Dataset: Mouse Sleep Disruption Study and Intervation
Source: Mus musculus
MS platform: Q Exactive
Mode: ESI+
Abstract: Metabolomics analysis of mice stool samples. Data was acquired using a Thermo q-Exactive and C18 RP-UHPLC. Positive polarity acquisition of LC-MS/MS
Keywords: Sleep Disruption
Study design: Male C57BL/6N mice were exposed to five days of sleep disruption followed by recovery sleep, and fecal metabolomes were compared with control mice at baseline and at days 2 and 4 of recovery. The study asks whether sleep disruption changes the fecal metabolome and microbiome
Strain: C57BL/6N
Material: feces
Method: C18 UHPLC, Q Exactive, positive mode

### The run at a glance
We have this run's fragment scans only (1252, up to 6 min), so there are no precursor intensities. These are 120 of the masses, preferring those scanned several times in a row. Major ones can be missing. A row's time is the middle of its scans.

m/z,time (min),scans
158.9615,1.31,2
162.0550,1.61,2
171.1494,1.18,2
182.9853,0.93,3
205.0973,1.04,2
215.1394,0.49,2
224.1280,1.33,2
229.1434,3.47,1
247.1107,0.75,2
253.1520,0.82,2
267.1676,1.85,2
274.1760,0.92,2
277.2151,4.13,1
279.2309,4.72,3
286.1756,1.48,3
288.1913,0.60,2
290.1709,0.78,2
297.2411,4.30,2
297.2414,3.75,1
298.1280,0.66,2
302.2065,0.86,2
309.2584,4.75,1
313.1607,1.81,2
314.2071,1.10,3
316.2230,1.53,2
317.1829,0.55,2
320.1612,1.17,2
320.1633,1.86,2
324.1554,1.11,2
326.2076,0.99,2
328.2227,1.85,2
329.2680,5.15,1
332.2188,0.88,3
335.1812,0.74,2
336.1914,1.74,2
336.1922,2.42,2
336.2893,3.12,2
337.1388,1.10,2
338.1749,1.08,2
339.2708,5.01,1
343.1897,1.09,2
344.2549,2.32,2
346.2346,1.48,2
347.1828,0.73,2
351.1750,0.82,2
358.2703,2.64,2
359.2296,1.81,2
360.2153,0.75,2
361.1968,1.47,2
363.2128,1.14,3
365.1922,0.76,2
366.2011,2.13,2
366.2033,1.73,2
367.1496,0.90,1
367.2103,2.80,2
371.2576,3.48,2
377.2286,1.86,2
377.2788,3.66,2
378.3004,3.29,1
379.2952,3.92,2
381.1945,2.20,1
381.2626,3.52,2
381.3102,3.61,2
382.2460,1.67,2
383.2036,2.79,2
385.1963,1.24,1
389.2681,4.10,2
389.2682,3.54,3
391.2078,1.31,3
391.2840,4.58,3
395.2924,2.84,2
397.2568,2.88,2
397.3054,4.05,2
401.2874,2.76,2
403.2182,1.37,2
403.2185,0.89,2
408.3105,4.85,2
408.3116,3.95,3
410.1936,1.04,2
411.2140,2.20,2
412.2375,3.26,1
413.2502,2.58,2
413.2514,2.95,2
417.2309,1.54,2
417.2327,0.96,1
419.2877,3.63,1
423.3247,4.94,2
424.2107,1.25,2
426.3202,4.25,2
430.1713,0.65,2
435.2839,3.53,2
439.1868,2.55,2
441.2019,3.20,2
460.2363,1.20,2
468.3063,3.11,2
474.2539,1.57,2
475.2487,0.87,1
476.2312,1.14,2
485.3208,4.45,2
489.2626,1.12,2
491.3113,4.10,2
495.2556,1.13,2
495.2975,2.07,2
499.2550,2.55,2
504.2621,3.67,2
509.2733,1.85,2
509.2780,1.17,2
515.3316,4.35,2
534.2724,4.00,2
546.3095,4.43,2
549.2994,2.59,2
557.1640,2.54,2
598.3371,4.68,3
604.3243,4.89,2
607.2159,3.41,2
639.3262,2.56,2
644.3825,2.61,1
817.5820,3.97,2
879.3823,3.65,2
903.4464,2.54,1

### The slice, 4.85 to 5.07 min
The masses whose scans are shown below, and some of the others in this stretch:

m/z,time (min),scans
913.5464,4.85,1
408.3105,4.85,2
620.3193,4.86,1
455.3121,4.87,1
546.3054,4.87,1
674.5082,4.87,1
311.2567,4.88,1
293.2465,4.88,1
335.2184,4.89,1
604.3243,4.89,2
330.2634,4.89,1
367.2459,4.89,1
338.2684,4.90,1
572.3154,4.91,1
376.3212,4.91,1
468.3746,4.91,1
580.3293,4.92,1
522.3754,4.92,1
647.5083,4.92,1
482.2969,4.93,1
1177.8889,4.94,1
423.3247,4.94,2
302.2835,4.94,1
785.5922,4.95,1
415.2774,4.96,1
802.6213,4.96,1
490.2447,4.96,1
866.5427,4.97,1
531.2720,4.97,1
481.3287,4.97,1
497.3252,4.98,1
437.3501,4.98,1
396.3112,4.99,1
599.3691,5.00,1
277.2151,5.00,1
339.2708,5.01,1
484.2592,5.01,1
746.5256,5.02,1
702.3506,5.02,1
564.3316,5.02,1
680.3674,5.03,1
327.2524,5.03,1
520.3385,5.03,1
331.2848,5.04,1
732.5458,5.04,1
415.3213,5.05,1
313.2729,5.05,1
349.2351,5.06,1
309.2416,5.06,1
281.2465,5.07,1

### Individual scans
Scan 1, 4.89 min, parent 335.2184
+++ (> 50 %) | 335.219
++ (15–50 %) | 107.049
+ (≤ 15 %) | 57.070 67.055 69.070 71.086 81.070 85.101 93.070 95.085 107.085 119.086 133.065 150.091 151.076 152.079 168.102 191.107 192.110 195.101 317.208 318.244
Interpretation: C18H32NaO4+; most likely C18H32O4 as [M+Na]+. No structure assigned. This ion alone may not settle the call. (p = 0.83).
Peak formulas, by exact mass:
- m/z 57.070 C4H9+
- m/z 69.070 C5H9+
- m/z 81.070 C6H9+
- m/z 95.085 C7H11+
- m/z 107.049 C7H7O+
- m/z 133.065 C9H9O+
- m/z 151.076 C9H11O2+
- m/z 317.208 C18H30NaO3+
- m/z 335.219 precursor

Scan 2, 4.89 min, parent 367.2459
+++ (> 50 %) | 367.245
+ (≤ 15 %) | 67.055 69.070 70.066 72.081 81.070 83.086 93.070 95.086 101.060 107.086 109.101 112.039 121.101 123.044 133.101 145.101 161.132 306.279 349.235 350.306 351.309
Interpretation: Mass differences fit H2O to 349.235. Fragments with one fitting formula: 145.101 C11H13+, 133.101 C10H13+, 121.101 C9H13+, 112.039 C5H6NO2+, 109.101 C8H13+, 107.086 C8H11+, 95.086 C7H11+, 93.070 C7H9+, 83.086 C6H11+, 81.070 C6H9+, 72.081 C4H10N+, 70.066 C4H8N+, 69.070 C5H9+, 67.055 C5H7+.

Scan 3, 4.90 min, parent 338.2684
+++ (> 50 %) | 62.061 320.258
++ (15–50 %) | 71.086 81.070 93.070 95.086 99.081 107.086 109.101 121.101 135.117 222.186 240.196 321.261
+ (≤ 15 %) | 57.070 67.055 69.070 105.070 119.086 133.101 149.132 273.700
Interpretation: Probably NAE 18:3;O, C20H35NO3, as [M+H]+. (p = 0.70).
Peak formulas, by exact mass:
- m/z 57.070 C4H9+
- m/z 62.061 C2H8NO+
- m/z 67.055 C5H7+
- m/z 69.070 C5H9+
- m/z 71.086 C5H11+
- m/z 81.070 C6H9+
- m/z 93.070 C7H9+
- m/z 95.086 C7H11+
- m/z 99.081 C6H11O+
- m/z 105.070 C8H9+
- m/z 107.086 C8H11+
- m/z 109.101 C8H13+
- m/z 119.086 C9H11+
- m/z 121.101 C9H13+
- m/z 133.101 C10H13+
- m/z 135.117 C10H15+
- m/z 149.132 C11H17+
- m/z 222.186 C14H24NO+
- m/z 240.196 C14H26NO2+
- m/z 320.258 C20H34NO2+

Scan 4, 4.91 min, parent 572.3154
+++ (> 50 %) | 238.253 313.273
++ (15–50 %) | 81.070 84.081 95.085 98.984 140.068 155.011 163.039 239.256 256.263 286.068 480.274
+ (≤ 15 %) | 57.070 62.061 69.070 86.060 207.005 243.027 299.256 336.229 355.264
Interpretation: Fragments with one fitting formula: 95.085 C7H11+, 86.060 C4H8NO+, 84.081 C5H10N+, 81.070 C6H9+, 69.070 C5H9+, 62.061 C2H8NO+, 57.070 C4H9+.

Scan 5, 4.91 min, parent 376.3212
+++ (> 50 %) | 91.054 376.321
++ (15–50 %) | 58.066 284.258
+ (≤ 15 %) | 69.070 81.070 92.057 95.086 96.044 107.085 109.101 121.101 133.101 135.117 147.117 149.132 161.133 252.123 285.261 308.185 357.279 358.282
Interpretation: C24H42NO2+; most likely C24H42NO2 as [M]+. No structure assigned. (p = 0.79).
Peak formulas, by exact mass:
- m/z 58.066 C3H8N+
- m/z 91.054 C7H7+
- m/z 96.044 C5H6NO+
- m/z 135.117 C10H15+
- m/z 284.258 C17H34NO2+
- m/z 376.321 precursor

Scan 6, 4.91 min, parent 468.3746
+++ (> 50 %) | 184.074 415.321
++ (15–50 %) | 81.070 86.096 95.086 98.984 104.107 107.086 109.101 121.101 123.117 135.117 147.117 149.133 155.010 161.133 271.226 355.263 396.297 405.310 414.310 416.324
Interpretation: Fragments with one fitting formula: 161.133 C12H17+, 149.133 C11H17+, 147.117 C11H15+, 135.117 C10H15+, 123.117 C9H15+, 121.101 C9H13+, 109.101 C8H13+, 107.086 C8H11+, 104.107 C5H14NO+, 95.086 C7H11+, 86.096 C5H12N+, 81.070 C6H9+.

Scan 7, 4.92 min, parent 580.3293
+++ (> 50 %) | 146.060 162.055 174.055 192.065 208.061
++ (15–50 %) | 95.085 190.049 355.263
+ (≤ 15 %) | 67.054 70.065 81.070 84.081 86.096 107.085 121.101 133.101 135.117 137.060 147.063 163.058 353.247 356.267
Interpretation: Fragments with one fitting formula: 121.101 C9H13+, 107.085 C8H11+, 95.085 C7H11+, 84.081 C5H10N+, 81.070 C6H9+, 70.065 C4H8N+, 67.054 C5H7+. Ranked ion formulas (unconfirmed): C31H50NO7S+, score 0.15.

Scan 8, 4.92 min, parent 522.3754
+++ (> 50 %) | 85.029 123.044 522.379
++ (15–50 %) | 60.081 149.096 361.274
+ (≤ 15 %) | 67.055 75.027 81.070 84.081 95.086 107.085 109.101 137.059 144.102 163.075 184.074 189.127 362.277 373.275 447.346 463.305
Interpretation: C30H52NO6+; most likely C30H51NO6 as [M+H]+. No structure assigned. (p = 0.82). Class: Fatty Acyls.
Chance of each structure for C30H51NO6 [M+H]+:
- 0.13 C[N+](C)(C)CC(CC(=O)[O-])OC(=O)CCCCCCCCCCCCCCCCc1cc(O)cc(O)c1 (in silico)
- 0.04 CC(CCCCCCCCCCCCCCc1cc(O)cc(O)c1)C(=O)OC(CC(=O)[O-])C[N+](C)(C)C (in silico)
- 0.83 something else
Peak formulas, by exact mass:
- m/z 60.081 C3H10N+
- m/z 81.070 C6H9+
- m/z 84.081 C5H10N+
- m/z 85.029 C4H5O2+
- m/z 95.086 C7H11+
- m/z 109.101 C8H13+
- m/z 123.044 C7H7O2+
- m/z 137.059 C8H9O2+
- m/z 144.102 C7H14NO2+
- m/z 149.096 C10H13O+
- m/z 163.075 C10H11O2+
- m/z 189.127 C13H17O+
- m/z 361.274 C23H37O3+
- m/z 373.275 C24H37O3+
- m/z 447.346 C28H47O4+
- m/z 463.305 C27H43O6+
- m/z 522.379 precursor

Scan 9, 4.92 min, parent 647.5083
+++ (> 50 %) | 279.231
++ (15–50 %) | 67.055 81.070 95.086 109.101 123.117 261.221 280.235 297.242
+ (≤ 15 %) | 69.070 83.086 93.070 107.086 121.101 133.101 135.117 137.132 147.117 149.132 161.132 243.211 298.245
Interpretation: Tentative composition C36H71O9+. This ion alone may not settle the call. (p = 0.72).
Peak formulas, by exact mass:
- m/z 67.055 C5H7+
- m/z 69.070 C5H9+
- m/z 81.070 C6H9+
- m/z 83.086 C6H11+
- m/z 93.070 C7H9+
- m/z 95.086 C7H11+
- m/z 107.086 C8H11+
- m/z 109.101 C8H13+
- m/z 121.101 C9H13+
- m/z 123.117 C9H15+
- m/z 133.101 C10H13+
- m/z 135.117 C10H15+
- m/z 137.132 C10H17+
- m/z 147.117 C11H15+
- m/z 149.132 C11H17+
- m/z 161.132 C12H17+
- m/z 243.211 C18H27+
- m/z 261.221 C18H29O+
- m/z 279.231 C18H31O2+
- m/z 297.242 C18H33O3+

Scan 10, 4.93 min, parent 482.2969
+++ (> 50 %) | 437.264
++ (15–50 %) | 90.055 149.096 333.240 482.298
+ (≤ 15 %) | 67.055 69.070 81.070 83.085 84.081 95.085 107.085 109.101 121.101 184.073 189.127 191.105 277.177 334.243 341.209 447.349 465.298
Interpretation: Fragments with one fitting formula: 121.101 C9H13+, 109.101 C8H13+, 107.085 C8H11+, 95.085 C7H11+, 90.055 C3H8NO2+, 84.081 C5H10N+, 83.085 C6H11+, 81.070 C6H9+, 69.070 C5H9+, 67.055 C5H7+.

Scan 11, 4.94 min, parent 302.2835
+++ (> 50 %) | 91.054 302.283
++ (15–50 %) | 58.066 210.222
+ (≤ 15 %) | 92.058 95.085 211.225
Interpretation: C21H36N+; most likely C21H36N as [M]+. No structure assigned. (p = 0.84). Class: Benzene and substituted derivatives.
Chance of each structure for C21H36N [M]+:
- 0.23 C=CCCCCCCCCCC[N+](C)(C)Cc1ccccc1 (in silico)
- 0.77 something else
Peak formulas, by exact mass:
- m/z 58.066 C3H8N+
- m/z 91.054 C7H7+
- m/z 210.222 C14H28N+
- m/z 302.283 precursor

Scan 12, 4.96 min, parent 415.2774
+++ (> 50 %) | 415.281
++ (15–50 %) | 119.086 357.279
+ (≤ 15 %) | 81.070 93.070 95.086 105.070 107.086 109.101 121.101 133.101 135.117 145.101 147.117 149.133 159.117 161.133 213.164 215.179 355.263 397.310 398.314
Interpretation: Likely Deoxycholic acid, CC(CCC(=O)O)C1CCC2C3CCC4CC(O)CCC4(C)C3CC(O)C12C or a close isomer (C24H40O4, [M+Na]+). (p = 0.82). Class: Steroids and steroid derivatives.
Chance of each structure for C24H40O4 [M+Na]+:
- 0.11 Deoxycholic acid, CC(CCC(=O)O)C1CCC2C3CCC4CC(O)CCC4(C)C3CC(O)C12C
- 0.10 1beta,3alpha-Dihydroxy-5beta-cholan-24-oic Acid, CC(CCC(=O)O)C1CCC2C3CCC4CC(O)CC(O)C4(C)C3CCC12C
- 0.09 CC(CCC(=O)O)C1CCC2C3CCC4CC(O)CCC4(C)C3C(O)CC12C
- 0.06 COC(=O)CC(C)C1CCC2C3C(O)CC4CC(O)CCC4(C)C3CCC12C
- 0.06 CC(CCC(=O)O)C1CCC2C3C(CCC12C)C1(C)CCCCC1CC3(O)O
- 0.58 something else
Peak formulas, by exact mass:
- m/z 81.070 C6H9+
- m/z 93.070 C7H9+
- m/z 95.086 C7H11+
- m/z 105.070 C8H9+
- m/z 107.086 C8H11+
- m/z 109.101 C8H13+
- m/z 119.086 C9H11+
- m/z 121.101 C9H13+
- m/z 133.101 C10H13+
- m/z 135.117 C10H15+
- m/z 145.101 C11H13+
- m/z 147.117 C11H15+
- m/z 149.133 C11H17+
- m/z 159.117 C12H15+
- m/z 161.133 C12H17+
- m/z 213.164 C16H21+
- m/z 215.179 C16H23+
- m/z 415.281 precursor

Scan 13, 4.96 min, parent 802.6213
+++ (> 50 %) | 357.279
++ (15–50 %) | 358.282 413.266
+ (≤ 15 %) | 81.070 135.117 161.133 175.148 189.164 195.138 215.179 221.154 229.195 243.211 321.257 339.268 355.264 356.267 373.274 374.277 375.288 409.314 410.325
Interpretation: Composition C48H84NO8+; not identified further. This ion alone may not settle the call. (p = 0.93).
Peak formulas, by exact mass:
- m/z 81.070 C6H9+
- m/z 195.138 C12H19O2+
- m/z 215.179 C16H23+
- m/z 321.257 C24H33+
- m/z 339.268 C24H35O+
- m/z 355.264 C24H35O2+
- m/z 357.279 C24H37O2+
- m/z 373.274 C24H37O3+
- m/z 375.288 C24H39O3+
- m/z 409.314 C21H45O7+
- m/z 410.325 C24H44NO4+
- m/z 413.266 C26H37O4+

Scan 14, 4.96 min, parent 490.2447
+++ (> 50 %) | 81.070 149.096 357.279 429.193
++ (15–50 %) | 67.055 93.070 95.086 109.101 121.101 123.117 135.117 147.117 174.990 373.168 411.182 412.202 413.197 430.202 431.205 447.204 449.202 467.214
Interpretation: Fragments with one fitting formula: 147.117 C11H15+, 135.117 C10H15+, 123.117 C9H15+, 121.101 C9H13+, 109.101 C8H13+, 95.086 C7H11+, 93.070 C7H9+, 81.070 C6H9+, 67.055 C5H7+.

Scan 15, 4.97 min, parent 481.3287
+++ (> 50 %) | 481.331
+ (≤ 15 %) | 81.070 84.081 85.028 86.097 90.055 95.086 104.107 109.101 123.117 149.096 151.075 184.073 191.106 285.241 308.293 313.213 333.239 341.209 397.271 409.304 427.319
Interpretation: Fragments with one fitting formula: 123.117 C9H15+, 109.101 C8H13+, 104.107 C5H14NO+, 95.086 C7H11+, 90.055 C3H8NO2+, 86.097 C5H12N+, 85.028 C4H5O2+, 84.081 C5H10N+, 81.070 C6H9+.

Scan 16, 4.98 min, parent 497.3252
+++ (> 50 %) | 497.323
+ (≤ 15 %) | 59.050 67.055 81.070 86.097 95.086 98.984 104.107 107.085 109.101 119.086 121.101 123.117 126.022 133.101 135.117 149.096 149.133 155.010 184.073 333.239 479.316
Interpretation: Mass differences fit H2O to 479.316. Fragments with one fitting formula: 149.133 C11H17+, 135.117 C10H15+, 133.101 C10H13+, 123.117 C9H15+, 121.101 C9H13+, 119.086 C9H11+, 109.101 C8H13+, 107.085 C8H11+, 104.107 C5H14NO+, 95.086 C7H11+, 86.097 C5H12N+, 81.070 C6H9+, 67.055 C5H7+, 59.050 C3H7O+.

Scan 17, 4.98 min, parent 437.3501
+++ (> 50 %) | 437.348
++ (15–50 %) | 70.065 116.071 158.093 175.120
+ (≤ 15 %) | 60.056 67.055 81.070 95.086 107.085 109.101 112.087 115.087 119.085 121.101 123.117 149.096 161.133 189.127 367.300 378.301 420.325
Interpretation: C24H45N4O3+; most likely C24H44N4O3 as [M+H]+. No structure assigned. (p = 0.95). Class: Carboxylic acids and derivatives.
Peak formulas, by exact mass:
- m/z 67.055 C5H7+
- m/z 70.065 C4H8N+
- m/z 81.070 C6H9+
- m/z 95.086 C7H11+
- m/z 107.085 C8H11+
- m/z 109.101 C8H13+
- m/z 112.087 C5H10N3+
- m/z 115.087 C5H11N2O+
- m/z 116.071 C5H10NO2+
- m/z 119.085 C9H11+
- m/z 121.101 C9H13+
- m/z 123.117 C9H15+
- m/z 149.096 C10H13O+
- m/z 158.093 C6H12N3O2+
- m/z 161.133 C12H17+
- m/z 175.120 C6H15N4O2+
- m/z 189.127 C13H17O+
- m/z 378.301 C23H40NO3+
- m/z 420.325 C24H42N3O3+
- m/z 437.348 precursor

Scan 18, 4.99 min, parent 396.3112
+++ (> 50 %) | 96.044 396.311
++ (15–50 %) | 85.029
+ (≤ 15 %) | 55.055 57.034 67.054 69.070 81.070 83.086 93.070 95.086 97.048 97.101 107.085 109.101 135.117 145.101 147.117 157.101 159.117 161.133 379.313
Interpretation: Tentative composition C23H42NO4+. (p = 0.54).
Peak formulas, by exact mass:
- m/z 55.055 C4H7+
- m/z 57.034 C3H5O+
- m/z 67.054 C5H7+
- m/z 69.070 C5H9+
- m/z 81.070 C6H9+
- m/z 83.086 C6H11+
- m/z 85.029 C4H5O2+
- m/z 93.070 C7H9+
- m/z 95.086 C7H11+
- m/z 96.044 C5H6NO+
- m/z 97.101 C7H13+
- m/z 107.085 C8H11+
- m/z 109.101 C8H13+
- m/z 135.117 C10H15+
- m/z 145.101 C11H13+
- m/z 147.117 C11H15+
- m/z 157.101 C12H13+
- m/z 159.117 C12H15+
- m/z 161.133 C12H17+
- m/z 396.311 precursor

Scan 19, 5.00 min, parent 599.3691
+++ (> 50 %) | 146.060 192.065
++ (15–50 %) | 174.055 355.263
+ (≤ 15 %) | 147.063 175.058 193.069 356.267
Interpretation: C34H51N2O7+; most likely C34H47NO7 as [M+NH4]+. No structure assigned. (p = 0.98). Class: Steroids and steroid derivatives.
Chance of each structure for C34H47NO7 [M+NH4]+:
- 0.15 CC(CCC(=O)O)C1CCC2C3C(O)CC4CC(OC(=O)CC5C(=O)Nc6ccccc65)CCC4(C)C3CC(O)C12C (in silico)
- 0.85 something else
Peak formulas, by exact mass:
- m/z 146.060 C9H8NO+
- m/z 174.055 C10H8NO2+
- m/z 192.065 C10H10NO3+
- m/z 355.263 C24H35O2+

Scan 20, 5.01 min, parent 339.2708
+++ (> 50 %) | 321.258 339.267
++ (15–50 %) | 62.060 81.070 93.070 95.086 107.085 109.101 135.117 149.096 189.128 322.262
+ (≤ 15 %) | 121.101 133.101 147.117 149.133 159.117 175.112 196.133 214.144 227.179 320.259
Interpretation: Tentatively the lipid FA 24:6 (C24H36O2, [M+H-H2O]+). (p = 0.54).
Peak formulas, by exact mass:
- m/z 81.070 C6H9+
- m/z 93.070 C7H9+
- m/z 95.086 C7H11+
- m/z 107.085 C8H11+
- m/z 109.101 C8H13+
- m/z 121.101 C9H13+
- m/z 133.101 C10H13+
- m/z 135.117 C10H15+
- m/z 147.117 C11H15+
- m/z 149.096 C10H13O+
- m/z 149.133 C11H17+
- m/z 159.117 C12H15+
- m/z 175.112 C12H15O+
- m/z 189.128 C13H17O+
- m/z 227.179 C17H23+
- m/z 321.258 C24H33+
- m/z 339.267 precursor

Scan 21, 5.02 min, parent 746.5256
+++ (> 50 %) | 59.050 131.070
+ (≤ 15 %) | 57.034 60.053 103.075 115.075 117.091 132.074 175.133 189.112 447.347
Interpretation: C36H76NO14+; most likely C36H72O14 as [M+NH4]+. No structure assigned. (p = 0.94).
Chance of each structure for C36H72O14 [M+NH4]+:
- 0.16 CC(O)COC(C)COC(C)COC(C)COC(C)COC(C)COC(C)COC(C)COC(C)COC(C)COC(C)COCCC(=O)O
- 0.84 something else
Peak formulas, by exact mass:
- m/z 59.050 C3H7O+
- m/z 103.075 C5H11O2+
- m/z 117.091 C6H13O2+
- m/z 131.070 C6H11O3+
- m/z 175.133 C9H19O3+
- m/z 189.112 C9H17O4+

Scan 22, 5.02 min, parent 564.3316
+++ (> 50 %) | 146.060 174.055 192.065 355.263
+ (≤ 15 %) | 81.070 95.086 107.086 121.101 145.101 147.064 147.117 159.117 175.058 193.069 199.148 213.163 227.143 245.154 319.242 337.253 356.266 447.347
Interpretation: Comes out with scan 19, and the two masses fit one molecule, C34H47NO7, as [M+NH4]+ there and [M+H-H2O]+ here. That would make the ion C34H46NO6+.
Chance of each structure for C34H45NO6 [M+H]+:
- 0.14 CC(CCC(=O)O)C1CCC2C3C(=O)CC4CC(OC(=O)CC5C(=O)Nc6ccccc65)CCC4(C)C3CCC12C (in silico)
- 0.05 CC(CCC(=O)O)C1CCC2C3CCC4CC(OC(=O)CC5C(=O)Nc6ccccc65)CCC4(C)C3CC(=O)C12C (in silico)
- 0.81 something else
Peak formulas, by exact mass:
- m/z 95.086 C7H11+
- m/z 145.101 C11H13+
- m/z 146.060 C9H8NO+
- m/z 174.055 C10H8NO2+
- m/z 192.065 C10H10NO3+
- m/z 355.263 C24H35O2+

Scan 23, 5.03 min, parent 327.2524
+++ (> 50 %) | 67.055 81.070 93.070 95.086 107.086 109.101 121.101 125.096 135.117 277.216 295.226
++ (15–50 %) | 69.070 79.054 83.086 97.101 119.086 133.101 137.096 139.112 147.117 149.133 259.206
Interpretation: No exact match. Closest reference: FA 18:1;O methyl ester ([M+H-H2O]+ 295.2632), shifted by +31.9898 (+O2). Ion formula C19H35O4+. Likely change: two more oxygens. Treat the relationship as a lead only.
Peak formulas, by exact mass:
- m/z 67.055 C5H7+
- m/z 69.070 C5H9+
- m/z 79.054 C6H7+
- m/z 81.070 C6H9+
- m/z 83.086 C6H11+
- m/z 93.070 C7H9+
- m/z 95.086 C7H11+
- m/z 97.101 C7H13+
- m/z 107.086 C8H11+
- m/z 109.101 C8H13+
- m/z 119.086 C9H11+
- m/z 121.101 C9H13+
- m/z 125.096 C8H13O+
- m/z 133.101 C10H13+
- m/z 135.117 C10H15+
- m/z 137.096 C9H13O+
- m/z 139.112 C9H15O+
- m/z 147.117 C11H15+
- m/z 149.133 C11H17+
- m/z 277.216 C18H29O2+
- m/z 295.226 C18H31O3+

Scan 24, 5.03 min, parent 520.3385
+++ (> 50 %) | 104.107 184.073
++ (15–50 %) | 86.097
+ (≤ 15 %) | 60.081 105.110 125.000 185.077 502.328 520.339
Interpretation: [M+H]+ of LPC 18:2, C26H50NO7P (rule-based lipid annotation). Double-bond position and branching are not determined.
Peak formulas, by exact mass:
- m/z 60.081 C3H10N+
- m/z 86.097 C5H12N+
- m/z 104.107 C5H14NO+
- m/z 125.000 C2H6O4P+
- m/z 184.073 C5H15NO4P+
- m/z 520.339 precursor

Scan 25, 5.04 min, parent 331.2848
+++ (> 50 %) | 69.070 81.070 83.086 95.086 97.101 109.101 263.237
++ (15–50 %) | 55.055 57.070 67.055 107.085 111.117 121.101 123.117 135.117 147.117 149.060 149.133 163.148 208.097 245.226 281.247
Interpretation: C19H39O4+; most likely C19H38O4 as [M+H]+. No structure assigned. (p = 0.99). Class: Fatty Acyls.
Chance of each structure for C19H38O4 [M+H]+:
- 0.18 methyl 9,18-dihydroxyoctadecanoate, COC(=O)CCCCCCCC(O)CCCCCCCCCO
- 0.16 methyl 10,18-dihydroxyoctadecanoate, COC(=O)CCCCCCCCC(O)CCCCCCCCO
- 0.04 methyl 9,10-dihydroxyoctadecanoate, CCCCCCCCC(O)C(O)CCCCCCCC(=O)OC
- 0.62 something else
Peak formulas, by exact mass:
- m/z 55.055 C4H7+
- m/z 57.070 C4H9+
- m/z 67.055 C5H7+
- m/z 69.070 C5H9+
- m/z 81.070 C6H9+
- m/z 83.086 C6H11+
- m/z 95.086 C7H11+
- m/z 97.101 C7H13+
- m/z 107.085 C8H11+
- m/z 109.101 C8H13+
- m/z 111.117 C8H15+
- m/z 121.101 C9H13+
- m/z 123.117 C9H15+
- m/z 135.117 C10H15+
- m/z 147.117 C11H15+
- m/z 149.133 C11H17+
- m/z 163.148 C12H19+
- m/z 245.226 C18H29+
- m/z 263.237 C18H31O+
- m/z 281.247 C18H33O2+

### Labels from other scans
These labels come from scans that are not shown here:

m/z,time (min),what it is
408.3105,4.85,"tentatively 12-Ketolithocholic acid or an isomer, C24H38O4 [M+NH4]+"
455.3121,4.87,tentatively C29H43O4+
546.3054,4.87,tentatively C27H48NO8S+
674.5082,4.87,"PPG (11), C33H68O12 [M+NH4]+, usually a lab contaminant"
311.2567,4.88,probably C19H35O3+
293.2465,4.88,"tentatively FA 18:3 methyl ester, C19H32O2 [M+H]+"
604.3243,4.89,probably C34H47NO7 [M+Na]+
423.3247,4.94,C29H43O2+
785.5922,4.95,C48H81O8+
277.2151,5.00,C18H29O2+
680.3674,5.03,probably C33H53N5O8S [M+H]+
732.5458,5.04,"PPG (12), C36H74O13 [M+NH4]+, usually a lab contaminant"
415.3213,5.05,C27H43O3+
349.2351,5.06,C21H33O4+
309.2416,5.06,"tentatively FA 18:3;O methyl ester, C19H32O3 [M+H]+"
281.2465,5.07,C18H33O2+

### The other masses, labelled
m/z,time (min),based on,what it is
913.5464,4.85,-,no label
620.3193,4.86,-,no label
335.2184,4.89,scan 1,probably C18H32O4 [M+Na]+
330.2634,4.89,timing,probably [M+NH4]+ of the molecule that gives 335.2184 (C18H32O4)
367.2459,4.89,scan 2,no label
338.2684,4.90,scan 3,"likely NAE 18:3;O, C20H35NO3 [M+H]+"
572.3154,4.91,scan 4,no label
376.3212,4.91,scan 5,probably C24H42NO2 [M]+
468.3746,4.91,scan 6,no label
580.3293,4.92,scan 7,no label
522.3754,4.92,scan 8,probably C30H51NO6 [M+H]+
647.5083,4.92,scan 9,tentatively C36H71O9+
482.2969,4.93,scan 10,no label
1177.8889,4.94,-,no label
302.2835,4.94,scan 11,probably C21H36N [M]+
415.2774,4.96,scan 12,"likely Deoxycholic acid or an isomer, C24H40O4 [M+Na]+"
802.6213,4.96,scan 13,probably C48H84NO8+
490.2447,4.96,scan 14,no label
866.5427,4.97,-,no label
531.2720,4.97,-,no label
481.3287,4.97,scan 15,no label
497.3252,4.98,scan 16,no label
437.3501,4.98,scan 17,probably C24H44N4O3 [M+H]+
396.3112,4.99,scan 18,tentatively C23H42NO4+
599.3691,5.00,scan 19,probably C34H47NO7 [M+NH4]+
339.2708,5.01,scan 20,"tentatively FA 24:6, C24H36O2 [M+H-H2O]+"
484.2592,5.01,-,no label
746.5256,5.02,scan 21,probably C36H72O14 [M+NH4]+
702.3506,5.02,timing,probably [M+Na]+ of the molecule that gives 680.3674 (C33H53N5O8S)
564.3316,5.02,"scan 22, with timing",probably [M+H-H2O]+ of the molecule that gives 599.3691 (C34H47NO7)
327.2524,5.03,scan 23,C19H35O4+
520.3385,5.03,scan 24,"LPC 18:2, C26H50NO7P [M+H]+"
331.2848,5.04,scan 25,probably C19H38O4 [M+H]+
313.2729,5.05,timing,probably [M+H-H2O]+ of the molecule that gives 331.2848 (C19H38O4)

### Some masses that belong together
- At 4.89 min, 2 masses probably come from one molecule, C18H32O4: 335.2184 [M+Na]+ and 330.2634 [M+NH4]+.
- At 5.00 min, 2 masses probably come from one molecule, C34H47NO7: 599.3691 [M+NH4]+ and 564.3316 [M+H-H2O]+.
- At 5.03 min, 2 masses probably come from one molecule, C33H53N5O8S: 680.3674 [M+H]+ and 702.3506 [M+Na]+.
- At 5.04 min, 2 masses probably come from one molecule, C19H38O4: 331.2848 [M+H]+ and 313.2729 [M+H-H2O]+.